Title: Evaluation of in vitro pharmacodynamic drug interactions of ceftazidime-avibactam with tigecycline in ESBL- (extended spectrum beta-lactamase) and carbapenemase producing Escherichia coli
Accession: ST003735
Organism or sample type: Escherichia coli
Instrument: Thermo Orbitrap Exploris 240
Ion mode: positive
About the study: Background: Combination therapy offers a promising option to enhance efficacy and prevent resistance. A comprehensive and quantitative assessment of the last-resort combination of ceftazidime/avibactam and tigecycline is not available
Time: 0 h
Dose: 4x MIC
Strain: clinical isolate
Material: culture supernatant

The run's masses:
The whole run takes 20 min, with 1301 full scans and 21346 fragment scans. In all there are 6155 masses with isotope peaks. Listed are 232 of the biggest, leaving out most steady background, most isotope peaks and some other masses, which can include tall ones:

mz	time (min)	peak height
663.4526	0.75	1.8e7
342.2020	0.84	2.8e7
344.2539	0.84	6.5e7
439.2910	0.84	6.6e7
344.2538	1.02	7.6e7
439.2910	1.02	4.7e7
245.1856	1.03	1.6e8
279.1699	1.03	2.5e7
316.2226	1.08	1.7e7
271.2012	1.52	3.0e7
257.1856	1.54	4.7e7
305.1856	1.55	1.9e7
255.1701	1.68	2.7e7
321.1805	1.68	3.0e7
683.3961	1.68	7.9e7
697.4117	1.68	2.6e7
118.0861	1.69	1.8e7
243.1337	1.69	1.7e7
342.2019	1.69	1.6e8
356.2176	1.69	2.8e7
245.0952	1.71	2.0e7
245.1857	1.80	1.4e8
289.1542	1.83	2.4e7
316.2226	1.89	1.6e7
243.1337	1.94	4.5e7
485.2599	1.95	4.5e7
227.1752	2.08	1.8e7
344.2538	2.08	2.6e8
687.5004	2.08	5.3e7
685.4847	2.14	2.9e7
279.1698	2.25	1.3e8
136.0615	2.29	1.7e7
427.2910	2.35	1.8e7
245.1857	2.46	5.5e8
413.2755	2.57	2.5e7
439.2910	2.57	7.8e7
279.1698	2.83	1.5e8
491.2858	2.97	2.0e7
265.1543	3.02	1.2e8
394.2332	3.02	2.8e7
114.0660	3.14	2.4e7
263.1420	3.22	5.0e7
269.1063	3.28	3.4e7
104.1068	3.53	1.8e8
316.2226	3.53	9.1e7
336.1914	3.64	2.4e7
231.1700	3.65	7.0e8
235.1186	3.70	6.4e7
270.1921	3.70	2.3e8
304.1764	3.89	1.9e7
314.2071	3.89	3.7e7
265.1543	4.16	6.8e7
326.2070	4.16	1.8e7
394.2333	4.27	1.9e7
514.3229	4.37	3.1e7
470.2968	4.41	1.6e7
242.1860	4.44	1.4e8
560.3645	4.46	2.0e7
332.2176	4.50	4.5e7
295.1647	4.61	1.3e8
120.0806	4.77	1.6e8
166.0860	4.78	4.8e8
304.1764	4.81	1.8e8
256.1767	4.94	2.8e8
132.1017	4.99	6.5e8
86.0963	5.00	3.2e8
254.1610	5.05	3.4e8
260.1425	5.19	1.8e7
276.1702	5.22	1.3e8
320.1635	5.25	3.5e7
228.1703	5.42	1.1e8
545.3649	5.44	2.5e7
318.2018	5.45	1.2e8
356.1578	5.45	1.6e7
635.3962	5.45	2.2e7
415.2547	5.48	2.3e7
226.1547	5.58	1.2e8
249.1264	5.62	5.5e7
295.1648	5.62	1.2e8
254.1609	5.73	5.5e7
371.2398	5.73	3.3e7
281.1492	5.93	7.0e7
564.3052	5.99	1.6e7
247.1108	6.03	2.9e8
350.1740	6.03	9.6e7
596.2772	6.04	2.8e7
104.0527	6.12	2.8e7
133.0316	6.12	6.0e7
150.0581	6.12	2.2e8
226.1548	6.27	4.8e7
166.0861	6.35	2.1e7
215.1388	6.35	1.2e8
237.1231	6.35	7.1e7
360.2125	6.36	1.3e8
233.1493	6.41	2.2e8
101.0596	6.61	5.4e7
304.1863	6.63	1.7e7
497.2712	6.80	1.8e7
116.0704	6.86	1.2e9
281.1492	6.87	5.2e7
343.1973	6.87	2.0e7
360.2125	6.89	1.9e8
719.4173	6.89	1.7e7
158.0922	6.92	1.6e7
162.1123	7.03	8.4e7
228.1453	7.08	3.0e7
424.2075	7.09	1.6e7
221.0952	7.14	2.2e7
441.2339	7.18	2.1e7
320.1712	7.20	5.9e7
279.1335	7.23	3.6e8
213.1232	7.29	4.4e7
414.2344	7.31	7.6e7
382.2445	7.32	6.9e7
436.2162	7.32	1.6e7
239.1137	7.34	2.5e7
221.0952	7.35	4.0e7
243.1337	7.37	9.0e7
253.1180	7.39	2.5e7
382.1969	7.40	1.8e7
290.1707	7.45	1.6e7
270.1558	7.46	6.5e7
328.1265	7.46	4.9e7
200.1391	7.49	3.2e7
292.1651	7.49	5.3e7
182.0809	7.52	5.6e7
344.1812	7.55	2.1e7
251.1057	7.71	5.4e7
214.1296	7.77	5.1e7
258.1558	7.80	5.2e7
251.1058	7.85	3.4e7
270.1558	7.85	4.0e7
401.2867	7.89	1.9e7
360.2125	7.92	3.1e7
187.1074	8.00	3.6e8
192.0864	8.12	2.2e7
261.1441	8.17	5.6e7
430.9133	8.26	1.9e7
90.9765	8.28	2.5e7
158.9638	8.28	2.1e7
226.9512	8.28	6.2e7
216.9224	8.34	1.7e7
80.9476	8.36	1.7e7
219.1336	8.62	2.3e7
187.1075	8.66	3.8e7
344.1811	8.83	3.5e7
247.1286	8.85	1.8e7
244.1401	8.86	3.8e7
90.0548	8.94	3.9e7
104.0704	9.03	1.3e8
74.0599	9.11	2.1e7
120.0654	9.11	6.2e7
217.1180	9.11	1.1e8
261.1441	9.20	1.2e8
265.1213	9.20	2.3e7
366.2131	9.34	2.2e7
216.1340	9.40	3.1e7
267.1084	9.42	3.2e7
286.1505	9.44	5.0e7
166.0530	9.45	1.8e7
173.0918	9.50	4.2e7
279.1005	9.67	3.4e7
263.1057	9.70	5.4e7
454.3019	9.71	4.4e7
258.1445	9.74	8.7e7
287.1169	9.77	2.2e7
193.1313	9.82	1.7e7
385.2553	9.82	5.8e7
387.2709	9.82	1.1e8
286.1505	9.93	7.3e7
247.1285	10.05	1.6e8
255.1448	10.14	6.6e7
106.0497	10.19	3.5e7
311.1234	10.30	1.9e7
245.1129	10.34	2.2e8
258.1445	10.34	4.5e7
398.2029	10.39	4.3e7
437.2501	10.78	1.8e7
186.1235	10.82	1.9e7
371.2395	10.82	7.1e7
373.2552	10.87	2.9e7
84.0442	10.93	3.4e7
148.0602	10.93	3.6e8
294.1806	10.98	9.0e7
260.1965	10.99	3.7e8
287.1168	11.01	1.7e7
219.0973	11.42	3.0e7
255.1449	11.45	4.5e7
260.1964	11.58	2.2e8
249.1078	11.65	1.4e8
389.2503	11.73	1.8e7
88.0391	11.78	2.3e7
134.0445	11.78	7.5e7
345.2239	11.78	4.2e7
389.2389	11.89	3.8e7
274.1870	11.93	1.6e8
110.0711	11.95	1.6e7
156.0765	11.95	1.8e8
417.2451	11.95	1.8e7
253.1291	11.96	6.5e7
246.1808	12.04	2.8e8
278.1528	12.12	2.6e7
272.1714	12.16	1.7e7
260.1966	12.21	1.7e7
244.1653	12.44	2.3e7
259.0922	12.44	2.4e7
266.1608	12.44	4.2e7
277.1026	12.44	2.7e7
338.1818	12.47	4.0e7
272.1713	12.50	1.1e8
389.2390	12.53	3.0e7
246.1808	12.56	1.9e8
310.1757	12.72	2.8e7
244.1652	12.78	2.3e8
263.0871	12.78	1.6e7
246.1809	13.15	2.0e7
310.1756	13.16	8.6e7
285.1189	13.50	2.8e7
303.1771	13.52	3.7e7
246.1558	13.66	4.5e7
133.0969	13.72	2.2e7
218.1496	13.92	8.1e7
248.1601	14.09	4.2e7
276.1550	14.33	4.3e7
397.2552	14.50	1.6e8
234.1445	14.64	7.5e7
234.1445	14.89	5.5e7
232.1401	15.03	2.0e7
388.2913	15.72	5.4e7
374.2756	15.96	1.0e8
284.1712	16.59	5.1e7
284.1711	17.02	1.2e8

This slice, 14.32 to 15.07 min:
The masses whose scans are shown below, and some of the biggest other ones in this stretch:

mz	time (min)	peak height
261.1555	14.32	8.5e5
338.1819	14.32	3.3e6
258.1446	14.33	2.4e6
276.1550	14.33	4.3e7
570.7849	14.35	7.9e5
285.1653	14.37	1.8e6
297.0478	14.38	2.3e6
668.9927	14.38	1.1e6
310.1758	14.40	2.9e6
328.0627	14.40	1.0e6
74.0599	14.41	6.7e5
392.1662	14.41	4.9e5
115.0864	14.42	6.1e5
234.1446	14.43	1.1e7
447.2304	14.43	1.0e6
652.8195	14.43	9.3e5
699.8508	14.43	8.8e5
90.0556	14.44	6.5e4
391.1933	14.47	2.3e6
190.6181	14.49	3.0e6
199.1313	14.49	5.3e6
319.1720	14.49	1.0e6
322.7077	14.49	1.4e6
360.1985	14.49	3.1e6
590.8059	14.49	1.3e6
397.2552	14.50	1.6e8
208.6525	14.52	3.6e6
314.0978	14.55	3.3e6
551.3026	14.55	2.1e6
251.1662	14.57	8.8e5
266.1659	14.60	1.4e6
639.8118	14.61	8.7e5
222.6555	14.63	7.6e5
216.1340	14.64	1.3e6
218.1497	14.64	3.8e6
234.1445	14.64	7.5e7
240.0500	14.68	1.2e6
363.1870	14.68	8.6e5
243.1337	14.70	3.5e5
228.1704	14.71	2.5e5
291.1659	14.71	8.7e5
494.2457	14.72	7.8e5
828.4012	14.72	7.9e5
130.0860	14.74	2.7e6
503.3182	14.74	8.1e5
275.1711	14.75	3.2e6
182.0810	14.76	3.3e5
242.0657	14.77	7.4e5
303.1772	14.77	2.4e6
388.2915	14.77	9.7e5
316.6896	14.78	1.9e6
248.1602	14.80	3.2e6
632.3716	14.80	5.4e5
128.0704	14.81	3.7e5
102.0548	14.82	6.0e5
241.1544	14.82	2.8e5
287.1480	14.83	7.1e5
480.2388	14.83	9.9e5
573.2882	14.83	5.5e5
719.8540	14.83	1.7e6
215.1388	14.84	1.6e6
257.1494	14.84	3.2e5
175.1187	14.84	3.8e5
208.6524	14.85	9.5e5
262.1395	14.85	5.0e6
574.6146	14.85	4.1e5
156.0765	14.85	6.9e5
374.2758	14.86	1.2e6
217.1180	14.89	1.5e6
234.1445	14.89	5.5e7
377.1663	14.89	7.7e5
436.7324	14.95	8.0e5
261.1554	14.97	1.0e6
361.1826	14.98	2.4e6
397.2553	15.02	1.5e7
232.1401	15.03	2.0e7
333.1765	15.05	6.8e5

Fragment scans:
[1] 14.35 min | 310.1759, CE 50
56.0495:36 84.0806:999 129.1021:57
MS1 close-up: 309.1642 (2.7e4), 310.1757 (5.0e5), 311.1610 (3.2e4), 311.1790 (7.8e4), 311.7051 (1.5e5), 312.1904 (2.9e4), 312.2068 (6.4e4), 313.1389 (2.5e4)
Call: [M+H]+ of C15H23N3O4; a weak lead is H-Lys-Tyr-OH, NCCCCC(N)C(=O)NC(Cc1ccc(O)cc1)C(=O)O or something close to it. Estimated probability 0.53.
Possible structures for C15H23N3O4 [M+H]+ (probability):
- H-Lys-Tyr-OH, NCCCCC(N)C(=O)NC(Cc1ccc(O)cc1)C(=O)O (0.35)
- tyrosyllysine, NCCCCC(NC(=O)C(N)Cc1ccc(O)cc1)C(=O)O (0.07)
- other (0.58)
Assigned peaks:
- m/z 84.0806 C5H10N+
- m/z 129.1021 C6H13N2O+

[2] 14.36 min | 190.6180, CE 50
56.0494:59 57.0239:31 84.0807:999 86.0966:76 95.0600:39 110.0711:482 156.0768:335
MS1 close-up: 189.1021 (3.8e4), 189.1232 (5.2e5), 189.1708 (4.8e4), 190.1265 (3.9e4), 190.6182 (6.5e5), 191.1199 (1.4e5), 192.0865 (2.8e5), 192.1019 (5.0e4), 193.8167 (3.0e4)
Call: No confident match or formula.

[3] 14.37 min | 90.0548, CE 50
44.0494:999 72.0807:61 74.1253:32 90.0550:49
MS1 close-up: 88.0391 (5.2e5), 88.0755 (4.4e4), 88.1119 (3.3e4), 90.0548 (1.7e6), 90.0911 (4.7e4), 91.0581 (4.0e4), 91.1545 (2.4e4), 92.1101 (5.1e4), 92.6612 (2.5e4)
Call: [M+H]+ of C3H7NO2; best candidate, uncertain: Alanine, CC(N)C(=O)O. Estimated probability 0.51.
Possible structures for C3H7NO2 [M+H]+ (probability):
- Alanine, CC(N)C(=O)O (0.51)
- Sarcosine, CNCC(=O)O (0.13)
- other (0.36)
Assigned peaks:
- m/z 44.0494 C2H6N+ loss of CH2O2
- m/z 90.0550 C3H8NO2+ precursor

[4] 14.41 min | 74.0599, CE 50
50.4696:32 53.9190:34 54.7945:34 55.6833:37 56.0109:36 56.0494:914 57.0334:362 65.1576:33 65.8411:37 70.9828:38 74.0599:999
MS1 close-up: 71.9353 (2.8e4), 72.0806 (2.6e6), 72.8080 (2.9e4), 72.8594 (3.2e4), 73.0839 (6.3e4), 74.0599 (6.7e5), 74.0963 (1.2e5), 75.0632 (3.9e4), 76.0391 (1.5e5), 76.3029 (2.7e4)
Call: Composition C3H8NO+; not identified further. Possibly formed in the source. Estimated probability 1.00.
Assigned peaks:
- m/z 56.0494 C3H6N+ loss of H2O
- m/z 57.0334 C3H5O+ loss of NH3
- m/z 74.0599 C3H8NO+ precursor

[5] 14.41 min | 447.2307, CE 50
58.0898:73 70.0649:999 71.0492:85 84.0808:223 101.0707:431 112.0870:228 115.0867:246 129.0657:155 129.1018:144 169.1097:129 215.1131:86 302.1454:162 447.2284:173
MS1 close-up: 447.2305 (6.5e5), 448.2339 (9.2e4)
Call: Ion C16H31N8O7+, likely [M+H]+ of C16H30N8O7; structure open. Estimated probability 0.83. Class: Polypeptides.
Assigned peaks:
- m/z 70.0649 C4H8N+
- m/z 71.0492 C4H7O+
- m/z 84.0808 C5H10N+
- m/z 101.0707 C4H9N2O+
- m/z 112.0870 C5H10N3+
- m/z 115.0867 C5H11N2O+
- m/z 129.0657 C5H9N2O2+
- m/z 129.1018 C6H13N2O+
- m/z 215.1131 C8H15N4O3+
- m/z 302.1454 C11H20N5O5+
- m/z 447.2284 C16H31N8O7+ precursor

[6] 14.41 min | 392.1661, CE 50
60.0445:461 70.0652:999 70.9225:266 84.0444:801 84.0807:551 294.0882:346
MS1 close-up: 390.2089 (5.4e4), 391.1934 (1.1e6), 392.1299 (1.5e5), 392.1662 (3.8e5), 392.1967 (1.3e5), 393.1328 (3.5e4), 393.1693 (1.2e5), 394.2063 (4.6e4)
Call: Ion formula probably C15H26N3O9+. Estimated probability 0.50.
Assigned peaks:
- m/z 60.0445 C2H6NO+
- m/z 70.0652 C4H8N+
- m/z 84.0444 C4H6NO+
- m/z 84.0807 C5H10N+

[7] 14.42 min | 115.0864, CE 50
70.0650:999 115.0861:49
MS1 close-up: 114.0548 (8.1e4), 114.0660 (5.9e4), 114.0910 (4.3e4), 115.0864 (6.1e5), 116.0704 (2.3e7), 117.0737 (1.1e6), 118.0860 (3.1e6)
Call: Composition C5H11N2O+; not identified further. Estimated probability 0.98. Class: Carboxylic acids and derivatives. This scan alone may not settle the call.
Assigned peaks:
- m/z 70.0650 C4H8N+ loss of CH3NO
- m/z 115.0861 C5H11N2O+ precursor

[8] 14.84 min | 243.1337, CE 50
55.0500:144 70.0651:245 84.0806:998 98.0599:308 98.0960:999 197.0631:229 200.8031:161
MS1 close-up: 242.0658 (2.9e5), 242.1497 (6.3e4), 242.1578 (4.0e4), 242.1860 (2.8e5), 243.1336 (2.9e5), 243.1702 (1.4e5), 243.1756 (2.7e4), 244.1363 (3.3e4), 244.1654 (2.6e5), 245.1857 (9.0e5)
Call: Composition C11H19N2O4+; not identified further. Estimated probability 0.98.
Assigned peaks:
- m/z 70.0651 C4H8N+
- m/z 84.0806 C5H10N+
- m/z 98.0599 C5H8NO+
- m/z 98.0960 C6H12N+

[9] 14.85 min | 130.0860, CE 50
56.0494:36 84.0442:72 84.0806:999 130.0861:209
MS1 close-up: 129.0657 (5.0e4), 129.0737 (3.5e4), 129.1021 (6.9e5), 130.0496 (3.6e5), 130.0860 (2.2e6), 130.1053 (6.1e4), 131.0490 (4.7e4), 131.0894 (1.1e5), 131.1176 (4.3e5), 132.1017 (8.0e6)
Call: Composition C6H12NO2+; not identified further. Estimated probability 1.00. Class: Carboxylic acids and derivatives. Possibly formed in the source.
Assigned peaks:
- m/z 84.0442 C4H6NO+ loss of C2H6O
- m/z 84.0806 C5H10N+ loss of CH2O2
- m/z 130.0861 C6H12NO2+ precursor

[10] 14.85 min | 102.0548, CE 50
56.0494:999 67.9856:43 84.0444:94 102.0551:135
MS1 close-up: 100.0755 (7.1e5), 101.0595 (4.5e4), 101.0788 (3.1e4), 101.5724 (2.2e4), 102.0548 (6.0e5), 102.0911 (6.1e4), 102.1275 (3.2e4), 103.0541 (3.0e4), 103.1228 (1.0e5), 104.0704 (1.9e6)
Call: Composition C4H8NO2+; not identified further. Possibly formed in the source. Estimated probability 1.00.
Assigned peaks:
- m/z 56.0494 C3H6N+ loss of CH2O2
- m/z 84.0444 C4H6NO+ loss of H2O
- m/z 102.0551 C4H8NO2+ precursor

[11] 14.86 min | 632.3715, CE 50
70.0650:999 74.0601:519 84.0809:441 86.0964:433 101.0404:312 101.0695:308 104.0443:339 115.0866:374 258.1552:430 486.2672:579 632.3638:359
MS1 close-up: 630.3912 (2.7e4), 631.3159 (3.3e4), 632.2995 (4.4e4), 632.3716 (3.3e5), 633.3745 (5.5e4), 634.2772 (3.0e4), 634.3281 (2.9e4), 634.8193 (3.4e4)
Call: Ion C26H50N9O9+, likely [M+H]+ of C26H49N9O9; structure open. Estimated probability 0.93.
Assigned peaks:
- m/z 70.0650 C4H8N+
- m/z 74.0601 C3H8NO+
- m/z 84.0809 C5H10N+
- m/z 86.0964 C5H12N+
- m/z 115.0866 C5H11N2O+
- m/z 258.1552 C10H20N5O3+
- m/z 486.2672 C20H36N7O7+

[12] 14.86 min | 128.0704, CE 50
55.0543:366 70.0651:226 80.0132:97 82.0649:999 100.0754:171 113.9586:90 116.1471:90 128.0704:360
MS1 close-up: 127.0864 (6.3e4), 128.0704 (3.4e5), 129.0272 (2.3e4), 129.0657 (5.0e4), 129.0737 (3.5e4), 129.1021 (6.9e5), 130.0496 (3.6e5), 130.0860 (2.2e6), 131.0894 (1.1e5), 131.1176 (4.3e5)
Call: Composition C6H10NO2+; not identified further. Estimated probability 1.00.
Assigned peaks:
- m/z 55.0543 C4H7+ loss of C2H3NO2
- m/z 70.0651 C4H8N+ loss of C2H2O2
- m/z 80.0132 C4H2NO+
- m/z 82.0649 C5H8N+ loss of CH2O2
- m/z 100.0754 C5H10NO+ loss of CO
- m/z 128.0704 C6H10NO2+ precursor

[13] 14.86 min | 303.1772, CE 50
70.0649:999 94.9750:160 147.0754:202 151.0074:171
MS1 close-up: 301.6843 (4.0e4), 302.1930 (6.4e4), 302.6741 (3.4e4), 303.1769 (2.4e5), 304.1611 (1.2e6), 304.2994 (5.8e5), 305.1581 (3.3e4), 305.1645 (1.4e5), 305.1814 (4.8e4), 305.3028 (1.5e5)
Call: Composition C11H23N6O4+; not identified further. Estimated probability 0.97. Class: Polypeptides. This scan alone may not settle the call.
Assigned peaks:
- m/z 70.0649 C4H8N+
- m/z 147.0754 C5H11N2O3+

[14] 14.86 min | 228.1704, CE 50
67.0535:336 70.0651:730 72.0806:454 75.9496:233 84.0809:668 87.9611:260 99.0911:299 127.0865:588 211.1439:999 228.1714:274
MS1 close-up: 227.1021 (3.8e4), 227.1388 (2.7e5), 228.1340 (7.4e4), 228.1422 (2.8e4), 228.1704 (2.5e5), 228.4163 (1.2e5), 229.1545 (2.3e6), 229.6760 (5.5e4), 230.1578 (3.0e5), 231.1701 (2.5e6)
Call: Composition C11H22N3O2+; not identified further. Estimated probability 0.97.
Assigned peaks:
- m/z 67.0535 C5H7+
- m/z 70.0651 C4H8N+
- m/z 72.0806 C4H10N+
- m/z 84.0809 C5H10N+
- m/z 99.0911 C5H11N2+
- m/z 127.0865 C6H11N2O+
- m/z 211.1439 C11H19N2O2+ loss of NH3
- m/z 228.1714 C11H22N3O2+ precursor

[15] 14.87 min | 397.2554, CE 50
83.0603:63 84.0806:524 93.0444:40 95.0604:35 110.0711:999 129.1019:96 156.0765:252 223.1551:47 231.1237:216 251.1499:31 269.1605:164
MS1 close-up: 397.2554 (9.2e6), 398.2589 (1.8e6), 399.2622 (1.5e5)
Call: [M+H]+ of C18H32N6O4; a weak lead is CC(C)CC(NC(=O)C(Cc1cnc[nH]1)NC(=O)C(N)CCCCN)C(=O)O or something close to it. Estimated probability 0.53.
Assigned peaks:
- m/z 83.0603 C4H7N2+
- m/z 84.0806 C5H10N+
- m/z 110.0711 C5H8N3+
- m/z 129.1019 C6H13N2O+
- m/z 156.0765 C6H10N3O2+
- m/z 223.1551 C11H19N4O+
- m/z 269.1605 C12H21N4O3+

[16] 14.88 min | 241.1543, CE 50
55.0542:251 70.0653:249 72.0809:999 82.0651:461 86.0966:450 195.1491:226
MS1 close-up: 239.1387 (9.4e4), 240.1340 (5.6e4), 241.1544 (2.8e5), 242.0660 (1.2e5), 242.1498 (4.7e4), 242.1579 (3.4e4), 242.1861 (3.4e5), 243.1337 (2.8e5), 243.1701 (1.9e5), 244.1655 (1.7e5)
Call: Composition C12H21N2O3+; not identified further. Estimated probability 1.00.
Assigned peaks:
- m/z 55.0542 C4H7+
- m/z 70.0653 C4H8N+
- m/z 72.0809 C4H10N+
- m/z 82.0651 C5H8N+
- m/z 86.0966 C5H12N+
- m/z 195.1491 C11H19N2O+ loss of CH2O2

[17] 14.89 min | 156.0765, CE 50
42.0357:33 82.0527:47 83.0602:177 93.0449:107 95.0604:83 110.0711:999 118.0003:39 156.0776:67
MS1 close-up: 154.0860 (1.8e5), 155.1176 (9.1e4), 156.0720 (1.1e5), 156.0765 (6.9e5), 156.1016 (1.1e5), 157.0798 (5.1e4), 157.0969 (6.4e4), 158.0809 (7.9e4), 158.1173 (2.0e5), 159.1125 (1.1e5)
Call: Putatively histidine (C6H9N3O2, [M+H]+): NC(Cc1cnc[nH]1)C(=O)O.
Assigned peaks:
- m/z 83.0602 C4H7N2+ from *Cc1cnc[nH]1
- m/z 93.0449 C5H5N2+ loss of CH5NO2
- m/z 95.0604 C5H7N2+ loss of CH3NO2
- m/z 110.0711 C5H8N3+ histidine immonium
- m/z 156.0776 C6H10N3O2+ precursor

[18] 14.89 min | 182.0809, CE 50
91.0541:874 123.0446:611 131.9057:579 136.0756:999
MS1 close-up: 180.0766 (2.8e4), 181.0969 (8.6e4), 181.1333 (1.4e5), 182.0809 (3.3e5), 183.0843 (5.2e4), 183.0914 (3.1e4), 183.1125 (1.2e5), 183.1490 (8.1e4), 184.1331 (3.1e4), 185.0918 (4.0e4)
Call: Ion C9H12NO3+, likely [M+H]+ of C9H11NO3; structure open. Estimated probability 0.87.
Possible structures for C9H11NO3 [M+H]+ (probability):
- Tyrosine, NC(Cc1ccc(O)cc1)C(=O)O (0.37)
- 3-Hydroxyphenylalanine, NC(Cc1cccc(O)c1)C(=O)O (0.08)
- o-Tyrosine, NC(Cc1ccccc1O)C(=O)O (0.04)
- other (0.51)
Assigned peaks:
- m/z 91.0541 C7H7+ loss of C2H5NO3
- m/z 123.0446 C7H7O2+ loss of C2H5NO
- m/z 136.0756 C8H10NO+ loss of CH2O2

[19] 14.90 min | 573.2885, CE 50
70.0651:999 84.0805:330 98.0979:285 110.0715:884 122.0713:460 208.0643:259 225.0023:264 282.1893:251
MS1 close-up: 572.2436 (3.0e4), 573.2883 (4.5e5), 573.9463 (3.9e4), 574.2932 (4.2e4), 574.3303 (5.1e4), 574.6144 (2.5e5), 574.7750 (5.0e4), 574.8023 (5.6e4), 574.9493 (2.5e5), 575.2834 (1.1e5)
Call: Ion formula probably C25H37N10O6+. This scan alone may not settle the call. Estimated probability 0.87.
Assigned peaks:
- m/z 70.0651 C4H8N+
- m/z 84.0805 C5H10N+
- m/z 110.0715 C5H8N3+
- m/z 122.0713 C6H8N3+

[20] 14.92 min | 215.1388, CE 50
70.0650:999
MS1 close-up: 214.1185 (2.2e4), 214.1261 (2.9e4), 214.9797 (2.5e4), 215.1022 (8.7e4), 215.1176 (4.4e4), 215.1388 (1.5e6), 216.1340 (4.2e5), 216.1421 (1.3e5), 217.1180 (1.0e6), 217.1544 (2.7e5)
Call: Ion C10H19N2O3+, likely [M+H]+ of C10H18N2O3; structure open. Estimated probability 0.99. Class: Carboxylic acids and derivatives.
Possible structures for C10H18N2O3 [M+H]+ (probability):
- H-Pro-Val-OH, CC(C)C(NC(=O)C1CCCN1)C(=O)O (0.23)
- other (0.77)
Assigned peaks:
- m/z 70.0650 C4H8N+

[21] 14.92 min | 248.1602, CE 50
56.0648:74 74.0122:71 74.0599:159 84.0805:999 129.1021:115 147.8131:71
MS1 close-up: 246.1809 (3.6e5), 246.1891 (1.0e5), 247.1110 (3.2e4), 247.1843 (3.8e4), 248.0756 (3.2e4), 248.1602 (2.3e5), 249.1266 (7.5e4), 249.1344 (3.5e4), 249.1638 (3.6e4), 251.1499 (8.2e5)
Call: Ion C10H22N3O4+, likely [M+H]+ of C10H21N3O4; structure open. Estimated probability 0.95.
Possible structures for C10H21N3O4 [M+H]+ (probability):
- Lysyl threonine, CC(O)C(NC(=O)C(N)CCCCN)C(=O)O (0.30)
- Thr-Lys, CC(O)C(N)C(=O)NC(CCCCN)C(=O)O (0.05)
- other (0.65)
Assigned peaks:
- m/z 74.0599 C3H8NO+
- m/z 84.0805 C5H10N+
- m/z 129.1021 C6H13N2O+

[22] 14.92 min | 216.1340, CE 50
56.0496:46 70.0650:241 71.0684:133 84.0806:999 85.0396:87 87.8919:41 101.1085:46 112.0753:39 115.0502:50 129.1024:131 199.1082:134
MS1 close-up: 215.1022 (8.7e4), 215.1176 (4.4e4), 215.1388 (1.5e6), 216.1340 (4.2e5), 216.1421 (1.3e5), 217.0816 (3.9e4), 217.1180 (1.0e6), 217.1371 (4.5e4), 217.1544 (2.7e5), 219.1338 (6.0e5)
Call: Composition C9H18N3O3+; not identified further. Possibly formed in the source. Estimated probability 0.98.
Assigned peaks:
- m/z 56.0496 C3H6N+
- m/z 70.0650 C4H8N+
- m/z 84.0806 C5H10N+
- m/z 85.0396 C3H5N2O+
- m/z 115.0502 C4H7N2O2+
- m/z 129.1024 C6H13N2O+ loss of C3H5NO2
- m/z 199.1082 C9H15N2O3+ loss of NH3

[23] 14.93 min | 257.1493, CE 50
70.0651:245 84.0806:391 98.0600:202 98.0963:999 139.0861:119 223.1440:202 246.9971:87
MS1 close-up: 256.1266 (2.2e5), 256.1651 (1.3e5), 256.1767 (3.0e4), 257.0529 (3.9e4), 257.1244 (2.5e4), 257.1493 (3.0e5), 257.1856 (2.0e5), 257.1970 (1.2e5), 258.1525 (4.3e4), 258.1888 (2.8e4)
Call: Ion C12H21N2O4+, likely [M+H]+ of C12H20N2O4; structure open. Estimated probability 0.73. The spectrum may be mixed.
Possible structures for C12H20N2O4 [M+H]+ (probability):
- CCC(C)C(NC(=O)CN1CCCC1=O)C(=O)O (0.10)
- CC(C)CC(NC(=O)C1CCCN1C=O)C(=O)O (in silico) (0.06)
- CCC(C)C(NC(=O)C1CCCN1C=O)C(=O)O (in silico) (0.05)
- CC(C)CC(NC(=O)CN1CCCC1=O)C(=O)O (0.03)
- other (0.76)
Assigned peaks:
- m/z 70.0651 C4H8N+
- m/z 84.0806 C5H10N+
- m/z 98.0600 C5H8NO+
- m/z 98.0963 C6H12N+
- m/z 139.0861 C7H11N2O+

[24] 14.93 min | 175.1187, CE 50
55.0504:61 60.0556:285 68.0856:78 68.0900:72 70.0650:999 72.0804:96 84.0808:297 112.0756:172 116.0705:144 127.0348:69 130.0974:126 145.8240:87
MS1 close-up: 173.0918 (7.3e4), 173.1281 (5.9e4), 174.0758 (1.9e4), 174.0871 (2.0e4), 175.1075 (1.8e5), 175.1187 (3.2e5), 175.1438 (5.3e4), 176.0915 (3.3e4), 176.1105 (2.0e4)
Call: Likely Arginine, NC(N)=NCCCC(N)C(=O)O (C6H14N4O2, [M+H]+). Estimated probability 0.80.
Possible structures for C6H14N4O2 [M+H]+ (probability):
- Arginine, NC(N)=NCCCC(N)C(=O)O (0.80)
- other (0.20)
Assigned peaks:
- m/z 70.0650 C4H8N+
- m/z 72.0804 C4H10N+
- m/z 84.0808 C5H10N+ loss of CH5N3O2
- m/z 116.0705 C5H10NO2+ from *CCCC(N)C(=O)O
- m/z 130.0974 C5H12N3O+ loss of CH3NO

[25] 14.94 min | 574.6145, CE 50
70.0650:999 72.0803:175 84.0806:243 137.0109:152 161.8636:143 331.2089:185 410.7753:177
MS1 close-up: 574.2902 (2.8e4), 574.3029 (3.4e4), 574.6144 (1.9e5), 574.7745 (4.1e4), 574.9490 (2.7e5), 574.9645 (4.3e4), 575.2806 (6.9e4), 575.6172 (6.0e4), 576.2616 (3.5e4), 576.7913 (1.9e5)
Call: Small ions: 84.0806 C5H10N+, 72.0803 C4H10N+, 70.0650 C4H8N+. Often a marker: 84.0806 (lysine or pipecolate immonium), 70.0650 (proline immonium); isomers are possible. The spectrum may be mixed.

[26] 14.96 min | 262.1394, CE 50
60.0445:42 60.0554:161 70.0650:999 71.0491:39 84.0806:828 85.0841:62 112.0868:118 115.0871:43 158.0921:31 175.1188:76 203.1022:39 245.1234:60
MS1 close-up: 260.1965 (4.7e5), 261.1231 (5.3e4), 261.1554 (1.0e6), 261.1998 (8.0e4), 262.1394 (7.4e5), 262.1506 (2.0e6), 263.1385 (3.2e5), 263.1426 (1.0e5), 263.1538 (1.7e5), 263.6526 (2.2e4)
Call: [M+H]+ of C10H19N3O5; a weak lead is Alpha-Aspartyl-lysine, NCCCCC(NC(=O)C(N)CC(=O)O)C(=O)O or something close to it. Estimated probability 0.69. The spectrum may be mixed.
Assigned peaks:
- m/z 60.0445 C2H6NO+
- m/z 70.0650 C4H8N+
- m/z 84.0806 C5H10N+
- m/z 112.0868 C5H10N3+
- m/z 115.0871 C5H11N2O+

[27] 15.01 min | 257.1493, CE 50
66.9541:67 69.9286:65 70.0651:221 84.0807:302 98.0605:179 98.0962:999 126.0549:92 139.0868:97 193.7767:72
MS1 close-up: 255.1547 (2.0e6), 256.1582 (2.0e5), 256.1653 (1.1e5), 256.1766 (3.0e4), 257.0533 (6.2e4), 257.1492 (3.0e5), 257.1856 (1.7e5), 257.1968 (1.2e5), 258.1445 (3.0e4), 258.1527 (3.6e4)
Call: Ion C12H21N2O4+, likely [M+H]+ of C12H20N2O4; structure open. Estimated probability 0.74. The spectrum may be mixed.
Possible structures for C12H20N2O4 [M+H]+ (probability):
- CCC(C)C(NC(=O)CN1CCCC1=O)C(=O)O (0.10)
- CC(C)CC(NC(=O)C1CCCN1C=O)C(=O)O (in silico) (0.06)
- CCC(C)C(NC(=O)C1CCCN1C=O)C(=O)O (in silico) (0.05)
- CC(C)CC(NC(=O)CN1CCCC1=O)C(=O)O (0.03)
- other (0.76)
Assigned peaks:
- m/z 70.0651 C4H8N+
- m/z 84.0807 C5H10N+
- m/z 98.0605 C5H8NO+
- m/z 98.0962 C6H12N+
- m/z 126.0549 C6H8NO2+
- m/z 139.0868 C7H11N2O+

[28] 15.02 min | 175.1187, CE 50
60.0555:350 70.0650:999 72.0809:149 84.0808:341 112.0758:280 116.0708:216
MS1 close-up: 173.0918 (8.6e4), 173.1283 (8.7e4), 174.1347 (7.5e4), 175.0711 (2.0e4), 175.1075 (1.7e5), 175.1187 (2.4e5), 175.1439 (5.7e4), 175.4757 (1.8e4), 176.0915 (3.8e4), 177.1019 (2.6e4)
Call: Likely Arginine, NC(N)=NCCCC(N)C(=O)O (C6H14N4O2, [M+H]+). Estimated probability 0.79. The spectrum may be mixed.
Possible structures for C6H14N4O2 [M+H]+ (probability):
- Arginine, NC(N)=NCCCC(N)C(=O)O (0.79)
- other (0.21)
Assigned peaks:
- m/z 70.0650 C4H8N+
- m/z 72.0809 C4H10N+
- m/z 84.0808 C5H10N+ loss of CH5N3O2
- m/z 116.0708 C5H10NO2+ from *CCCC(N)C(=O)O

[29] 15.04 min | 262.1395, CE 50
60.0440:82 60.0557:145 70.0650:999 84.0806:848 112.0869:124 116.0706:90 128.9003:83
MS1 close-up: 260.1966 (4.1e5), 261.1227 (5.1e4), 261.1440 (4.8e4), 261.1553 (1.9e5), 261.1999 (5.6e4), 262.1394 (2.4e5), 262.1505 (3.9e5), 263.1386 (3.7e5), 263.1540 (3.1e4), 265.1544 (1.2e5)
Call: [M+H]+ of C10H19N3O5; a weak lead is Alpha-Aspartyl-lysine, NCCCCC(NC(=O)C(N)CC(=O)O)C(=O)O or something close to it. Estimated probability 0.68. Class: Carboxylic acids and derivatives. The spectrum may be mixed.
Assigned peaks:
- m/z 60.0440 C2H6NO+
- m/z 70.0650 C4H8N+
- m/z 84.0806 C5H10N+
- m/z 112.0869 C5H10N3+
- m/z 116.0706 C5H10NO2+

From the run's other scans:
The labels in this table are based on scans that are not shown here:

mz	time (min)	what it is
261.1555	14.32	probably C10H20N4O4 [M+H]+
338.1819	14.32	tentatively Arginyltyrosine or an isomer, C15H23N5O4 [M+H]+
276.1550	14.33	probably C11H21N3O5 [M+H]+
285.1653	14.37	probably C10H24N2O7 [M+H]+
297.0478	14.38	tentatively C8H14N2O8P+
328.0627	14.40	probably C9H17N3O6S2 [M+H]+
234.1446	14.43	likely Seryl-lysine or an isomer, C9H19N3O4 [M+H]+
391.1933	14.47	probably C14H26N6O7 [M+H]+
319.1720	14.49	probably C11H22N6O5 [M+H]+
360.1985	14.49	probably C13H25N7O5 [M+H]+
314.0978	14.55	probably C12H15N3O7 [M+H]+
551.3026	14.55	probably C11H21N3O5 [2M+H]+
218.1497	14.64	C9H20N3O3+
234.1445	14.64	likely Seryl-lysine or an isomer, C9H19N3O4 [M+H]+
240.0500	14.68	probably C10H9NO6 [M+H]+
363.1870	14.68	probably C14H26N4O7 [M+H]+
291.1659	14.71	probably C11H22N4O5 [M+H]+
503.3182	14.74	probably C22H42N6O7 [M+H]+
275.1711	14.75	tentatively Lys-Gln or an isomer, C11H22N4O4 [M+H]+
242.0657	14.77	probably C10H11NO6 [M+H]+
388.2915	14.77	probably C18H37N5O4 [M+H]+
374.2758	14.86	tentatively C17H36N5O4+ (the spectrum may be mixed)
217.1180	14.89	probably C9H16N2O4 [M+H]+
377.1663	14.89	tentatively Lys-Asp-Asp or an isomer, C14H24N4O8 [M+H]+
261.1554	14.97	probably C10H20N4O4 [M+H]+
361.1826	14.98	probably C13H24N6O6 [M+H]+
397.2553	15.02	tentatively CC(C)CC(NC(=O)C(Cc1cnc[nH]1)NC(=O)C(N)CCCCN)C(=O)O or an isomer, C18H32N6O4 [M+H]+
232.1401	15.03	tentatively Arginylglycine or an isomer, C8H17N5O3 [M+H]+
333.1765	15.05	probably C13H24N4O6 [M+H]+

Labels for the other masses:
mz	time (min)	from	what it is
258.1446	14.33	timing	probably [M+H-H2O]+ of the molecule that gives 276.1550 (C11H21N3O5)
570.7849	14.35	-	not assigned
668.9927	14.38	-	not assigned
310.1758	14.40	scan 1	tentatively H-Lys-Tyr-OH or an isomer, C15H23N3O4 [M+H]+
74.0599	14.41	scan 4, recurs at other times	C3H8NO+ (perhaps background, or a peak's tail)
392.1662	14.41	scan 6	tentatively C15H26N3O9+
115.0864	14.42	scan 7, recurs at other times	probably C5H11N2O+ (perhaps background, or a peak's tail)
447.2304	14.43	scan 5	probably C16H30N8O7 [M+H]+
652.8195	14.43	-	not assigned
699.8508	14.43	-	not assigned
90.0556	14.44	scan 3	tentatively Alanine, C3H7NO2 [M+H]+
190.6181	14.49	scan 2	not assigned
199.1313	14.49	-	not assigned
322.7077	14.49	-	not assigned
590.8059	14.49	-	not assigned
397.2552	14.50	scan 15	tentatively CC(C)CC(NC(=O)C(Cc1cnc[nH]1)NC(=O)C(N)CCCCN)C(=O)O or an isomer, C18H32N6O4 [M+H]+
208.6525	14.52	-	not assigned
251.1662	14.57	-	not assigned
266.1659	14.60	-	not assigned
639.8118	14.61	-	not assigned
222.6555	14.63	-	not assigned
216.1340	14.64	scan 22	C9H18N3O3+
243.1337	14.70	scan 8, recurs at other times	C11H19N2O4+ (perhaps background, or a peak's tail)
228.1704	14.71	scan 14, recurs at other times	C11H22N3O2+ (perhaps background, or a peak's tail)
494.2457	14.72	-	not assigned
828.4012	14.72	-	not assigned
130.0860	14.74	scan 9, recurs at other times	C6H12NO2+ (perhaps background, or a peak's tail)
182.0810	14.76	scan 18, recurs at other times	probably C9H11NO3 [M+H]+ (perhaps background, or a peak's tail)
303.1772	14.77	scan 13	probably C11H23N6O4+
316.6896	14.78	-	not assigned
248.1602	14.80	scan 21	probably C10H21N3O4 [M+H]+
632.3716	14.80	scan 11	probably C26H49N9O9 [M+H]+
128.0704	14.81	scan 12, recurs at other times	C6H10NO2+ (perhaps background, or a peak's tail)
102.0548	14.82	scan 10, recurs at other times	C4H8NO2+ (perhaps background, or a peak's tail)
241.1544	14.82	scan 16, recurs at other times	C12H21N2O3+ (perhaps background, or a peak's tail)
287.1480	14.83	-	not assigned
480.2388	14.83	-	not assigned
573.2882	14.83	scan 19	tentatively C25H37N10O6+
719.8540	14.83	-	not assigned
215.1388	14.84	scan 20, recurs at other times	probably C10H18N2O3 [M+H]+ (perhaps background, or a peak's tail)
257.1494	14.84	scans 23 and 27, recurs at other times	probably C12H20N2O4 [M+H]+ (the spectrum may be mixed) (perhaps background, or a peak's tail)
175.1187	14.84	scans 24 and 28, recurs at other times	likely Arginine, C6H14N4O2 [M+H]+ (perhaps background, or a peak's tail)
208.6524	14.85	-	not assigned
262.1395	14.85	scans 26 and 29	tentatively Alpha-Aspartyl-lysine or an isomer, C10H19N3O5 [M+H]+ (the spectrum may be mixed)
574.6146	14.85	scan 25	not assigned
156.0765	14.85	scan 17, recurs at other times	putatively histidine, C6H9N3O2 [M+H]+ (perhaps background, or a peak's tail)
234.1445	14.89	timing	probably [M+NH4]+ of the molecule that gives 217.1180 (C9H16N2O4)
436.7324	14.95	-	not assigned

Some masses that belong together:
- At 14.33 min, 2 masses probably come from one molecule, C11H21N3O5: 276.1550 [M+H]+ and 258.1446 [M+H-H2O]+.
- At 14.89 min, 2 masses probably come from one molecule, C9H16N2O4: 217.1180 [M+H]+ and 234.1445 [M+NH4]+.